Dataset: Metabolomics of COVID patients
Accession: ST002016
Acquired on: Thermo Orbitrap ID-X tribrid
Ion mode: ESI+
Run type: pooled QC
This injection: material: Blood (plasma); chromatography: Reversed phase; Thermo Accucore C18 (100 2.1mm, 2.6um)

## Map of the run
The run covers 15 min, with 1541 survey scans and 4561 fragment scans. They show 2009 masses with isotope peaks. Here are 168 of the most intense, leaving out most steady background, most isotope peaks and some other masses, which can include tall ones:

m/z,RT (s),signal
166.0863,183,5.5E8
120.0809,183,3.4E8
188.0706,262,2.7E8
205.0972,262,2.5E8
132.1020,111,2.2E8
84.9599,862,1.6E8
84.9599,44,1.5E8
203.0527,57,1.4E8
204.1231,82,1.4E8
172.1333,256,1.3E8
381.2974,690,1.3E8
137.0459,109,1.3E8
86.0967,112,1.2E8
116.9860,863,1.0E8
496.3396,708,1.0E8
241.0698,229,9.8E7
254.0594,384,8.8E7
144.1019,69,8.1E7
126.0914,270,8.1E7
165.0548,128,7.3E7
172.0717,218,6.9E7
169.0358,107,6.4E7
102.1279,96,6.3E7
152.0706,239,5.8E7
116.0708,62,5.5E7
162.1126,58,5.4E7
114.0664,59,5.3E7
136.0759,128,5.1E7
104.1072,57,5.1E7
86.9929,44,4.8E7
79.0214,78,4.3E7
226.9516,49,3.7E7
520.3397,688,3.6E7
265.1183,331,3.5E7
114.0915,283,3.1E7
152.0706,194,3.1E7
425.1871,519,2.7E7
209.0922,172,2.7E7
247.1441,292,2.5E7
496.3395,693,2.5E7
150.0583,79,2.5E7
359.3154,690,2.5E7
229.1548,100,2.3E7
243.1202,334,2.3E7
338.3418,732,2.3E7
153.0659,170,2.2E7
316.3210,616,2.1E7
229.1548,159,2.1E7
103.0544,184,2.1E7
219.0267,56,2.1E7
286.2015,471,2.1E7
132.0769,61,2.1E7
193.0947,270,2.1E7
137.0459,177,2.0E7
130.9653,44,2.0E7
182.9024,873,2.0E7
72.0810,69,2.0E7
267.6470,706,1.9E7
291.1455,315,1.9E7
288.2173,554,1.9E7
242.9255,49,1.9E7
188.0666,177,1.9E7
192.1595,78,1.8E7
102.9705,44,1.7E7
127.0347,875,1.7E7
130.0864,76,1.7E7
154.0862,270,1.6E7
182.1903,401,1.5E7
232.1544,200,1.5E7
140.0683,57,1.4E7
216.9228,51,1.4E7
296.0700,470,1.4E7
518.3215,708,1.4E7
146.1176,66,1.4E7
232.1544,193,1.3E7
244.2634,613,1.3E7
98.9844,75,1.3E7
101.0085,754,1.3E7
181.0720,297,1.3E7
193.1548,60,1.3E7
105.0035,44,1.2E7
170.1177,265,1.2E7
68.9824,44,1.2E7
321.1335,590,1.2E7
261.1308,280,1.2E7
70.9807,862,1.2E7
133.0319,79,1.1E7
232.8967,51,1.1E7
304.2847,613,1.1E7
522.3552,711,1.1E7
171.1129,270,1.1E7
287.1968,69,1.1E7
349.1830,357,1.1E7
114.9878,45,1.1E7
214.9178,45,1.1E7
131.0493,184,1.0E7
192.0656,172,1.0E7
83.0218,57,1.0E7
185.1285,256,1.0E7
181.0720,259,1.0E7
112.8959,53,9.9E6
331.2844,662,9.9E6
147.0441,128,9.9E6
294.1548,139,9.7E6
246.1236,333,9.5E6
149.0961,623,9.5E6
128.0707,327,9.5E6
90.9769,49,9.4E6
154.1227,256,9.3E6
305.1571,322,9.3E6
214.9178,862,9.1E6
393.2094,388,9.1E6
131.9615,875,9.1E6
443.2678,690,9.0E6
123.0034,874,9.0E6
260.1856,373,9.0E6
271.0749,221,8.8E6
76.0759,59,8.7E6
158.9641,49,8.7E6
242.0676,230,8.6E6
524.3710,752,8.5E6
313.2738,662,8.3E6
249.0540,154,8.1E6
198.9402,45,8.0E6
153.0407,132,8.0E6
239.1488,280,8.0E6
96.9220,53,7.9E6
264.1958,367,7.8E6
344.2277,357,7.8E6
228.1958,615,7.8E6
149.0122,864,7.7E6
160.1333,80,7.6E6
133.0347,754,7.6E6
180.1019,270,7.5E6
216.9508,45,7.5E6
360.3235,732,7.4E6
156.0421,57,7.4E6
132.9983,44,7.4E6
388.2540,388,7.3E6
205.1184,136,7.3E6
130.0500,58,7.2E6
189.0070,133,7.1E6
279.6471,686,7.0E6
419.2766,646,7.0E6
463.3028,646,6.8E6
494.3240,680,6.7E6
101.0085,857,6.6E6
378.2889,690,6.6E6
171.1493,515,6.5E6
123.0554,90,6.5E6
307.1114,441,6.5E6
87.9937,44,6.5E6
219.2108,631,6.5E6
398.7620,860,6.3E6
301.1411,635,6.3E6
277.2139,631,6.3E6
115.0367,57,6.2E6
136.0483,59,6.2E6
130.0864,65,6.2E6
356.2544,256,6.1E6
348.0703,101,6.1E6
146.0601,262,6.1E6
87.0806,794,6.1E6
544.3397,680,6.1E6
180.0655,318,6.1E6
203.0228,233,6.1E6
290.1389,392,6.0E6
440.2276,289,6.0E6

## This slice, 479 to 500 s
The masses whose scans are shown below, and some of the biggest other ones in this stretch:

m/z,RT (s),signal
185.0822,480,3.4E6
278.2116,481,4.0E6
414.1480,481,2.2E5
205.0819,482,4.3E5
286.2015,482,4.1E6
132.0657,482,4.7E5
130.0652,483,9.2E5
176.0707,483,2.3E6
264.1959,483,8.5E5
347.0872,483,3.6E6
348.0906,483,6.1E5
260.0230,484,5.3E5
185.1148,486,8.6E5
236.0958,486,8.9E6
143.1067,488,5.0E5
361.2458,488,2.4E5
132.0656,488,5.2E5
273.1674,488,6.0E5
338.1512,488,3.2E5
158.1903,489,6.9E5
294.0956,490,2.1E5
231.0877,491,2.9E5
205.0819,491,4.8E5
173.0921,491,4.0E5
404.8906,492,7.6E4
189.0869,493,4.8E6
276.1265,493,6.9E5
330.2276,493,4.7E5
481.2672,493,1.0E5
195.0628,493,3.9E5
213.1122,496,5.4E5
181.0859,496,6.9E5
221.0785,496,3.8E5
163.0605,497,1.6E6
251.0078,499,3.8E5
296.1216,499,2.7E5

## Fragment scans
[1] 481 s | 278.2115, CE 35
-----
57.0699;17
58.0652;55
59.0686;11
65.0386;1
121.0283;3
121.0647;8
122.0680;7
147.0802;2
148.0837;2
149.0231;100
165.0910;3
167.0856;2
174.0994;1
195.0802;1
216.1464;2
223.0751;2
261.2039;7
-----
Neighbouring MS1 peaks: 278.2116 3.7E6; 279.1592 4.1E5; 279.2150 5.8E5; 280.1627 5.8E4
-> The ion is C17H28NO2+. Much of the strong signal is not assigned to this ion.

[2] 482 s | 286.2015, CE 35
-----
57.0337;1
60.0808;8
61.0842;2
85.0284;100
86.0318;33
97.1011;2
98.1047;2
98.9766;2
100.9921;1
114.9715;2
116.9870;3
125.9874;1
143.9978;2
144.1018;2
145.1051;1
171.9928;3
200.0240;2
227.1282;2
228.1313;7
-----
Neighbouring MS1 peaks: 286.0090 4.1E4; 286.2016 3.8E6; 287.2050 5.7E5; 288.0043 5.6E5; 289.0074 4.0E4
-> Fragments are those of a acylcarnitine. Mass fits CAR 8:1, C15H27NO4, as [M+H]+.
Peak formulas, by exact mass: 60.0808 C3H10N+; 85.0284 C4H5O2+

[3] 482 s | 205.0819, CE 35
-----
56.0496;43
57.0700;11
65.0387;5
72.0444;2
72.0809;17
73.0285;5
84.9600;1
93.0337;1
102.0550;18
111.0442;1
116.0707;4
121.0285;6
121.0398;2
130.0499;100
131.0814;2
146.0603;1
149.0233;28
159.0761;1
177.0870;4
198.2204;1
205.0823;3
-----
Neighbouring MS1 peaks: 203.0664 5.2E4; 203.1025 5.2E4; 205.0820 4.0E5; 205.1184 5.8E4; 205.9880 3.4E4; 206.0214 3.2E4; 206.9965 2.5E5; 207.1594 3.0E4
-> C7H13N2O5+; most likely C7H12N2O5 as [M+H]+. No structure assigned. (p = 0.92). Class: Carboxylic acids and derivatives.
Candidates for C7H12N2O5 [M+H]+, with the chance of each: O=CN(CCNCC(=O)O)CC(=O)O (in silico): 18%; glycyl-glutamate, NCC(=O)NC(CCC(=O)O)C(=O)O: 4%; something else: 78%
Peak formulas, by exact mass: 56.0496 C3H6N+; 57.0700 C4H9+; 65.0387 C5H5+; 72.0809 C4H10N+; 73.0285 C3H5O2+; 102.0550 C4H8NO2+; 116.0707 C5H10NO2+ (loss of C2H3NO3); 130.0499 C5H8NO3+ (loss of C2H5NO2); 177.0870 C6H13N2O4+ (loss of CO); 205.0823 precursor

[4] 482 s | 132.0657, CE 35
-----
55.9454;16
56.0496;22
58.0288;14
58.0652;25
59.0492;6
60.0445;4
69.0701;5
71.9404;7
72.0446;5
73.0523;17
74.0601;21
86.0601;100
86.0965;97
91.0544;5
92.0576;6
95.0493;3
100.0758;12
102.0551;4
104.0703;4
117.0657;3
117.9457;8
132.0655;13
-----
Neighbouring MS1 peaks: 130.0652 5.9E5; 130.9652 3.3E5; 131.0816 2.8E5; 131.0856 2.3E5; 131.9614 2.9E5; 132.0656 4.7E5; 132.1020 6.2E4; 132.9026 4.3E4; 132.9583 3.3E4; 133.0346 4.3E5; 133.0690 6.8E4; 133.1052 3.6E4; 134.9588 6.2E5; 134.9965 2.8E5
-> The ion is C5H10NO3+. Possibly formed in the source. (p = 0.99).
Peak formulas, by exact mass: 56.0496 C3H6N+ (loss of C2H4O3); 58.0288 C2H4NO+ (loss of C3H6O2); 58.0652 C3H8N+ (loss of C2H2O3); 59.0492 C3H7O+ (loss of C2H3NO2); 72.0446 C3H6NO+ (loss of C2H4O2); 74.0601 C3H8NO+ (loss of C2H2O2); 86.0601 C4H8NO+ (loss of CH2O2); 132.0655 precursor

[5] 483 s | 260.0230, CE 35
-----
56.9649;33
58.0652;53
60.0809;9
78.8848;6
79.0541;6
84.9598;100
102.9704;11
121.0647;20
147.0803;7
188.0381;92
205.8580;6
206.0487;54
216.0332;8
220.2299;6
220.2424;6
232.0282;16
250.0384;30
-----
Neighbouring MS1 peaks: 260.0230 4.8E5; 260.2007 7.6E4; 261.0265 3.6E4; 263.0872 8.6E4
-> Probably not a sample metabolite as such: calcium adduct ion, CaC11H10NO4+. (p = 0.88)

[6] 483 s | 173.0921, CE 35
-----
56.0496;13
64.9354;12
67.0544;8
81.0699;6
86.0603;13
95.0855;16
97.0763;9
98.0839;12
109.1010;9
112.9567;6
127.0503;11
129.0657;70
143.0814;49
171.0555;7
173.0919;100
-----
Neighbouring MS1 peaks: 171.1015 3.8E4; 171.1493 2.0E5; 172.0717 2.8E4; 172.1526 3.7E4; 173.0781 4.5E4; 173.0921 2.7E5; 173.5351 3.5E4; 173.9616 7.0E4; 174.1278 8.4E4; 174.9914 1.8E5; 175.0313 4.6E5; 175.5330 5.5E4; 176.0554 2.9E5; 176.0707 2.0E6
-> The ion is C7H13N2O3+. (p = 0.98).
Peak formulas, by exact mass: 56.0496 C3H6N+; 67.0544 C5H7+; 81.0699 C6H9+ (loss of CH4N2O3); 86.0603 C4H8NO+ (loss of C3H5NO2); 97.0763 C5H9N2+ (loss of C2H4O3); 127.0503 C5H7N2O2+ (loss of C2H6O); 129.0657 C5H9N2O2+ (loss of C2H4O); 143.0814 C6H11N2O2+ (loss of CH2O); 173.0919 precursor

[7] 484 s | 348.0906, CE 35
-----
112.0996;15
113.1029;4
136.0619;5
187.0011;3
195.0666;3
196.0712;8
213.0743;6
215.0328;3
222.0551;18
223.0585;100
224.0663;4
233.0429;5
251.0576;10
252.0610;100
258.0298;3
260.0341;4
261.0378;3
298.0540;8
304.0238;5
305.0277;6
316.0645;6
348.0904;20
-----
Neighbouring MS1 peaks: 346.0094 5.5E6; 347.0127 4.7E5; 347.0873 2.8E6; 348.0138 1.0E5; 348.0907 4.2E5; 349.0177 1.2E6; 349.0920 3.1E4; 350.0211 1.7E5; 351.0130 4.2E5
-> Best ion formula, uncertain: C16H15N2O7+. The selected precursor is its M+1 isotope peak.

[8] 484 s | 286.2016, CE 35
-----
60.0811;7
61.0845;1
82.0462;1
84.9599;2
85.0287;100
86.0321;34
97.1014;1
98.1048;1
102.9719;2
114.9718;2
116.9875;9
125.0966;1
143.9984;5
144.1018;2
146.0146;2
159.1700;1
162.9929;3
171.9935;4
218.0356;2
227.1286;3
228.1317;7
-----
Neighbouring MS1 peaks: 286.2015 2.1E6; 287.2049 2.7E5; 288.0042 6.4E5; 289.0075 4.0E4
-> [M+H]+ of CAR 8:1, C15H27NO4 (rule-based lipid annotation).
Peak formulas, by exact mass: 60.0811 C3H10N+; 85.0287 C4H5O2+

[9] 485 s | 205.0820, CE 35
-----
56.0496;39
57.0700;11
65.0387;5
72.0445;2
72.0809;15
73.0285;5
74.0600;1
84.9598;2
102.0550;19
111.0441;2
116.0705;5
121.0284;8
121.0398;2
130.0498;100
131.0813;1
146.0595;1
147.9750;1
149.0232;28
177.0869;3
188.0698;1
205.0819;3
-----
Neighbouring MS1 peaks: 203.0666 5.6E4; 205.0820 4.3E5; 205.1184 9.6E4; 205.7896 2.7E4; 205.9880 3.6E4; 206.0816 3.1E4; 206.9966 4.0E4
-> C7H13N2O5+; most likely C7H12N2O5 as [M+H]+. No structure assigned. (p = 0.92). Class: Carboxylic acids and derivatives.
Candidates for C7H12N2O5 [M+H]+, with the chance of each: O=CN(CCNCC(=O)O)CC(=O)O (in silico): 18%; glycyl-glutamate, NCC(=O)NC(CCC(=O)O)C(=O)O: 4%; something else: 78%
Peak formulas, by exact mass: 56.0496 C3H6N+; 57.0700 C4H9+; 65.0387 C5H5+; 72.0809 C4H10N+; 73.0285 C3H5O2+; 102.0550 C4H8NO2+; 116.0705 C5H10NO2+ (loss of C2H3NO3); 130.0498 C5H8NO3+ (loss of C2H5NO2); 205.0819 precursor

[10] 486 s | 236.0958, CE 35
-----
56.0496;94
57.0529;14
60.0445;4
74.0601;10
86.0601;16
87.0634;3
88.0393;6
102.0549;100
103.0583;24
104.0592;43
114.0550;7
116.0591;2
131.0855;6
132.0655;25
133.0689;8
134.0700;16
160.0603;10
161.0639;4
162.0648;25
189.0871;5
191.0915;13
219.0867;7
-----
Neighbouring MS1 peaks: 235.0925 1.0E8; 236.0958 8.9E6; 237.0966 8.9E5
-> [M+H]+ of C8H14N2O6; best candidate, uncertain: Ethylenediaminetriacetic acid, O=C(O)CNCCN(CC(=O)O)CC(=O)O. (p = 0.64) Class: Carboxylic acids and derivatives. The selected precursor is its M+1 isotope peak.

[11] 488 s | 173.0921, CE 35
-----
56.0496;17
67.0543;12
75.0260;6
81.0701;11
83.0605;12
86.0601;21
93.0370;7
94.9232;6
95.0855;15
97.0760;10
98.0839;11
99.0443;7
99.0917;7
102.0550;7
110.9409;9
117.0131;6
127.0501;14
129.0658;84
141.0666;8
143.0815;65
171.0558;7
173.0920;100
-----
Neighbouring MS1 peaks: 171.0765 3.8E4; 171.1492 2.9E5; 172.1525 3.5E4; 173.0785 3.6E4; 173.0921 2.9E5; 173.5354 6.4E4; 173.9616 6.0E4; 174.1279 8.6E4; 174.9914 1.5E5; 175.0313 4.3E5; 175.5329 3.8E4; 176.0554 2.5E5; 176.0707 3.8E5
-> The ion is C7H13N2O3+. (p = 0.98).
Peak formulas, by exact mass: 56.0496 C3H6N+; 67.0543 C5H7+; 81.0701 C6H9+ (loss of CH4N2O3); 83.0605 C4H7N2+ (loss of C3H6O3); 86.0601 C4H8NO+ (loss of C3H5NO2); 97.0760 C5H9N2+ (loss of C2H4O3); 99.0443 C5H7O2+ (loss of C2H6N2O); 99.0917 C5H11N2+ (loss of C2H2O3); 102.0550 C4H8NO2+ (loss of C3H5NO); 127.0501 C5H7N2O2+ (loss of C2H6O); 129.0658 C5H9N2O2+ (loss of C2H4O); 141.0666 C6H9N2O2+ (loss of CH4O); 143.0815 C6H11N2O2+ (loss of CH2O); 173.0920 precursor

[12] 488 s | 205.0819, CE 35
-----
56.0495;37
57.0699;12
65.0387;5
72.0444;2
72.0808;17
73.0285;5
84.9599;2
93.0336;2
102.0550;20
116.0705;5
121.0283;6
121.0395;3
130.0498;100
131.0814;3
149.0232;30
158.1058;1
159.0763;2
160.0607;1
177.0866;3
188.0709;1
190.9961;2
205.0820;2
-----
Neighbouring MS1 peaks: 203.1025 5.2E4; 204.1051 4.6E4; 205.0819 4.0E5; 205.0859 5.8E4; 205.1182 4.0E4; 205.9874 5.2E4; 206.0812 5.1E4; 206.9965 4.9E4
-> C7H13N2O5+; most likely C7H12N2O5 as [M+H]+. No structure assigned. (p = 0.92). Class: Carboxylic acids and derivatives.
Candidates for C7H12N2O5 [M+H]+, with the chance of each: O=CN(CCNCC(=O)O)CC(=O)O (in silico): 18%; glycyl-glutamate, NCC(=O)NC(CCC(=O)O)C(=O)O: 4%; something else: 78%
Peak formulas, by exact mass: 56.0495 C3H6N+; 57.0699 C4H9+; 65.0387 C5H5+; 72.0808 C4H10N+; 73.0285 C3H5O2+; 102.0550 C4H8NO2+; 116.0705 C5H10NO2+ (loss of C2H3NO3); 130.0498 C5H8NO3+ (loss of C2H5NO2); 205.0820 precursor

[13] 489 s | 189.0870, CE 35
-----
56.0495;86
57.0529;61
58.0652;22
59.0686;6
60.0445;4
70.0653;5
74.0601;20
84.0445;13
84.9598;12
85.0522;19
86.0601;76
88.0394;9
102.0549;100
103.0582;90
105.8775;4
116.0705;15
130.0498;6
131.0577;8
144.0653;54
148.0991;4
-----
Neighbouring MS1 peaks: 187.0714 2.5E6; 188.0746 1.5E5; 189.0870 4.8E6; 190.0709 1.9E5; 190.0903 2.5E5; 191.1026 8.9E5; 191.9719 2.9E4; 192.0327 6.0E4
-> The ion is C7H13N2O4+. (p = 0.94).
Peak formulas, by exact mass: 56.0495 C3H6N+; 58.0652 C3H8N+; 70.0653 C4H8N+; 74.0601 C3H8NO+; 84.0445 C4H6NO+; 86.0601 C4H8NO+; 88.0394 C3H6NO2+; 102.0549 C4H8NO2+ (loss of C3H5NO2); 116.0705 C5H10NO2+ (loss of C2H3NO2); 130.0498 C5H8NO3+ (loss of C2H5NO); 144.0653 C6H10NO3+ (loss of CH3NO)

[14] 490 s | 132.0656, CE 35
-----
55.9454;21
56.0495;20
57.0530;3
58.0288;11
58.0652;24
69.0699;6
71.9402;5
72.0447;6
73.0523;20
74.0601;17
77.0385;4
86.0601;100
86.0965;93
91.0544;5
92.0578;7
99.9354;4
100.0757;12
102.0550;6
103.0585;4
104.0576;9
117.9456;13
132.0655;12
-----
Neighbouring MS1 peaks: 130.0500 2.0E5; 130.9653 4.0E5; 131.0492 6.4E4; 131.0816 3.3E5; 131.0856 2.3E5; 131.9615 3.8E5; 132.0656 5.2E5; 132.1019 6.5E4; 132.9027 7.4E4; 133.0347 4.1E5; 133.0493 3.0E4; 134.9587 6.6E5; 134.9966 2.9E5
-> The ion is C5H10NO3+. Possibly formed in the source. (p = 0.99).
Peak formulas, by exact mass: 56.0495 C3H6N+ (loss of C2H4O3); 58.0288 C2H4NO+ (loss of C3H6O2); 58.0652 C3H8N+ (loss of C2H2O3); 72.0447 C3H6NO+ (loss of C2H4O2); 74.0601 C3H8NO+ (loss of C2H2O2); 86.0601 C4H8NO+ (loss of CH2O2); 102.0550 C4H8NO2+ (loss of CH2O); 132.0655 precursor

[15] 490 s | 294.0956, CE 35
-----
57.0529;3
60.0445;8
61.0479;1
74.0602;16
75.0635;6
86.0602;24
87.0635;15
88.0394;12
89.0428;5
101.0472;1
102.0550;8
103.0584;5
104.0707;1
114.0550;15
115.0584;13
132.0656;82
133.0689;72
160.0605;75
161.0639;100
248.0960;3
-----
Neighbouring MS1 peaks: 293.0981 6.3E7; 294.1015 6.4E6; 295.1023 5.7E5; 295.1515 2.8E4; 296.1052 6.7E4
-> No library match. Formula: undetermined. By mass alone: 160.0605 C6H10NO4+, 132.0656 C5H10NO3+, 114.0550 C5H8NO2+, 102.0550 C4H8NO2+, 88.0394 C3H6NO2+, 86.0602 C4H8NO+, 74.0602 C3H8NO+, 60.0445 C2H6NO+. The spectrum may be mixed.

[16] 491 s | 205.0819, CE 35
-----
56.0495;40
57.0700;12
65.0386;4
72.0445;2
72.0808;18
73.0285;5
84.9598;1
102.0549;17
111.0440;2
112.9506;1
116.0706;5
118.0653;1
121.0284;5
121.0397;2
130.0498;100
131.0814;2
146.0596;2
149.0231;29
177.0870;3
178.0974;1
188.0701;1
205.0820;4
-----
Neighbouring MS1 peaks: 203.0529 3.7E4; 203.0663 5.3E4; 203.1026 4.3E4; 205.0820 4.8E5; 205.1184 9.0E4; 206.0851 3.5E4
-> C7H13N2O5+; most likely C7H12N2O5 as [M+H]+. No structure assigned. (p = 0.92). Class: Carboxylic acids and derivatives.
Candidates for C7H12N2O5 [M+H]+, with the chance of each: O=CN(CCNCC(=O)O)CC(=O)O (in silico): 18%; glycyl-glutamate, NCC(=O)NC(CCC(=O)O)C(=O)O: 4%; something else: 78%
Peak formulas, by exact mass: 56.0495 C3H6N+; 57.0700 C4H9+; 72.0808 C4H10N+; 73.0285 C3H5O2+; 102.0549 C4H8NO2+; 116.0706 C5H10NO2+ (loss of C2H3NO3); 130.0498 C5H8NO3+ (loss of C2H5NO2); 205.0820 precursor

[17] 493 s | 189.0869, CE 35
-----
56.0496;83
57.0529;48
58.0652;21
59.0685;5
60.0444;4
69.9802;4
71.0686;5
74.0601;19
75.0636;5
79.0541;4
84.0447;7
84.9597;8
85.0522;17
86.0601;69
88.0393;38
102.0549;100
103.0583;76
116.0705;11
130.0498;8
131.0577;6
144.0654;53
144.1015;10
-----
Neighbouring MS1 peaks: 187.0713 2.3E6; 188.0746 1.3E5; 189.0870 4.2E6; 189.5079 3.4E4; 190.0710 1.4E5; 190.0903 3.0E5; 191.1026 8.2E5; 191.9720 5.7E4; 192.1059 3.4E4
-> The ion is C7H13N2O4+. (p = 0.94).
Peak formulas, by exact mass: 56.0496 C3H6N+; 58.0652 C3H8N+; 74.0601 C3H8NO+; 84.0447 C4H6NO+; 86.0601 C4H8NO+; 88.0393 C3H6NO2+; 102.0549 C4H8NO2+ (loss of C3H5NO2); 116.0705 C5H10NO2+ (loss of C2H3NO2); 130.0498 C5H8NO3+ (loss of C2H5NO); 144.0654 C6H10NO3+ (loss of CH3NO)

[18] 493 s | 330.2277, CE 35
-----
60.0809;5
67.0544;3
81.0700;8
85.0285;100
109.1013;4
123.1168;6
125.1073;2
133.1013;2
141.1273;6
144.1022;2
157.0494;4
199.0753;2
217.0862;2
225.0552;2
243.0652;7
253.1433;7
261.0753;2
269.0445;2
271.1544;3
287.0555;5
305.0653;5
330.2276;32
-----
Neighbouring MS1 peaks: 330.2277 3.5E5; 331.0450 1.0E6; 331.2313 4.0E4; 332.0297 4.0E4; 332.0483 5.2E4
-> CAR 10:1;O, C17H31NO5, [M+H]+; acylcarnitine by its class-specific fragments.
Peak formulas, by exact mass: 60.0809 C3H10N+; 81.0700 C6H9+; 85.0285 C4H5O2+; 123.1168 C9H15+; 141.1273 C9H17O+; 253.1433 C14H21O4+; 330.2276 precursor

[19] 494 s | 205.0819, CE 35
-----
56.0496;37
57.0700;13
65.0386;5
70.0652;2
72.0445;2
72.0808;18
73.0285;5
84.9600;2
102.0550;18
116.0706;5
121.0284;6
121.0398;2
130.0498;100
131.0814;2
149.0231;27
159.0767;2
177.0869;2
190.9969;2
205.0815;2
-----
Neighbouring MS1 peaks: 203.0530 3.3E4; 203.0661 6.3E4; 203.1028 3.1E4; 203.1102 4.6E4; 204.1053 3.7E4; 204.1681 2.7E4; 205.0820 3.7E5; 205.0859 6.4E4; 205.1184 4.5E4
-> C7H13N2O5+; most likely C7H12N2O5 as [M+H]+. No structure assigned. (p = 0.92). Class: Carboxylic acids and derivatives.
Candidates for C7H12N2O5 [M+H]+, with the chance of each: O=CN(CCNCC(=O)O)CC(=O)O (in silico): 18%; glycyl-glutamate, NCC(=O)NC(CCC(=O)O)C(=O)O: 4%; something else: 78%
Peak formulas, by exact mass: 56.0496 C3H6N+; 57.0700 C4H9+; 65.0386 C5H5+; 72.0808 C4H10N+; 73.0285 C3H5O2+; 102.0550 C4H8NO2+; 116.0706 C5H10NO2+ (loss of C2H3NO3); 130.0498 C5H8NO3+ (loss of C2H5NO2); 205.0815 precursor

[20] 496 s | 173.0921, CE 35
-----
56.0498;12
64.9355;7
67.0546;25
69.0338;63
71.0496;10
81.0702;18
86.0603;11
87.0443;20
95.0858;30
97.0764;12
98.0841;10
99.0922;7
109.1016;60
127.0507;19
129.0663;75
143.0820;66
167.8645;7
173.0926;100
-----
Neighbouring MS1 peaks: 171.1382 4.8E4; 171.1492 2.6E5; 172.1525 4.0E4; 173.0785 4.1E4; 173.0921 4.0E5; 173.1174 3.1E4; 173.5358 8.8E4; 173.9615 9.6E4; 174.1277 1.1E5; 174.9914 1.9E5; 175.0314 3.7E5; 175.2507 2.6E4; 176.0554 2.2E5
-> Best ion formula, uncertain: C7H13N2O3+. (p = 0.82).
Peak formulas, by exact mass: 56.0498 C3H6N+; 67.0546 C5H7+; 69.0338 C4H5O+; 71.0496 C4H7O+; 81.0702 C6H9+ (loss of CH4N2O3); 86.0603 C4H8NO+ (loss of C3H5NO2); 87.0443 C4H7O2+ (loss of C3H6N2O); 97.0764 C5H9N2+ (loss of C2H4O3); 99.0922 C5H11N2+ (loss of C2H2O3); 127.0507 C5H7N2O2+ (loss of C2H6O); 129.0663 C5H9N2O2+ (loss of C2H4O); 143.0820 C6H11N2O2+ (loss of CH2O); 173.0926 precursor

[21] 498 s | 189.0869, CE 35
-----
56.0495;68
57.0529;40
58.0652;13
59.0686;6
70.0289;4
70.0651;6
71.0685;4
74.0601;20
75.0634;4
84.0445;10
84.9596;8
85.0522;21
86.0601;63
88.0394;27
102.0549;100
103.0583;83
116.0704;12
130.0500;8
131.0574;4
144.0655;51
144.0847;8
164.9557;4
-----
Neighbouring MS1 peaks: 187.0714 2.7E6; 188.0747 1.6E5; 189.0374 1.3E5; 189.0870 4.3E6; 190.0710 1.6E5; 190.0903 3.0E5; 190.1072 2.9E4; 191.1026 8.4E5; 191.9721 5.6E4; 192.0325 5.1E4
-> The ion is C7H13N2O4+. (p = 0.94).
Peak formulas, by exact mass: 56.0495 C3H6N+; 58.0652 C3H8N+; 70.0651 C4H8N+; 74.0601 C3H8NO+; 84.0445 C4H6NO+; 86.0601 C4H8NO+; 88.0394 C3H6NO2+; 102.0549 C4H8NO2+ (loss of C3H5NO2); 116.0704 C5H10NO2+ (loss of C2H3NO2); 130.0500 C5H8NO3+ (loss of C2H5NO); 144.0655 C6H10NO3+ (loss of CH3NO)

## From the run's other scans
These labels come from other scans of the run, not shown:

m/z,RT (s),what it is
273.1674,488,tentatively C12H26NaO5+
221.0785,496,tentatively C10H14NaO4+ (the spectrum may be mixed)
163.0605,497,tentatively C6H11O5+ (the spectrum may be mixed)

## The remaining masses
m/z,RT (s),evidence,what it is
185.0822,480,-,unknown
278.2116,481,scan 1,probably C17H28NO2+ (the spectrum may be mixed)
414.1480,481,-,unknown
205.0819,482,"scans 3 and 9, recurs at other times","probably C7H12N2O5 [M+H]+ (perhaps background, or a peak's tail)"
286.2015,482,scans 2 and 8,"CAR 8:1, C15H27NO4 [M+H]+"
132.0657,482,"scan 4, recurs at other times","C5H10NO3+ (perhaps background, or a peak's tail)"
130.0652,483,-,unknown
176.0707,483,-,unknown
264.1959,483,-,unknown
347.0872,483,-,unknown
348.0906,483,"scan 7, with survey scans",probably an isotope peak of 347.0872
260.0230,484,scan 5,probably a calcium adduct ion
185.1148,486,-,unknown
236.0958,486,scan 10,perhaps an isotope peak of C8H15N2O6+
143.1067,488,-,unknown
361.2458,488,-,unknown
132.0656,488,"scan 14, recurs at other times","C5H10NO3+ (perhaps background, or a peak's tail)"
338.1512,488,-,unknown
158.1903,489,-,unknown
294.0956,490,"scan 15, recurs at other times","unknown (perhaps background, or a peak's tail)"
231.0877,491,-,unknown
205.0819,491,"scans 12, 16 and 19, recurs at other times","probably C7H12N2O5 [M+H]+ (perhaps background, or a peak's tail)"
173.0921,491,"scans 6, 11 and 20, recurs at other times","C7H13N2O3+ (perhaps background, or a peak's tail)"
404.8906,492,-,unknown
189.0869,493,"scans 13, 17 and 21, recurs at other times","C7H13N2O4+ (perhaps background, or a peak's tail)"
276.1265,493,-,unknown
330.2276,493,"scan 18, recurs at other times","CAR 10:1;O, C17H31NO5 [M+H]+ (perhaps background, or a peak's tail)"
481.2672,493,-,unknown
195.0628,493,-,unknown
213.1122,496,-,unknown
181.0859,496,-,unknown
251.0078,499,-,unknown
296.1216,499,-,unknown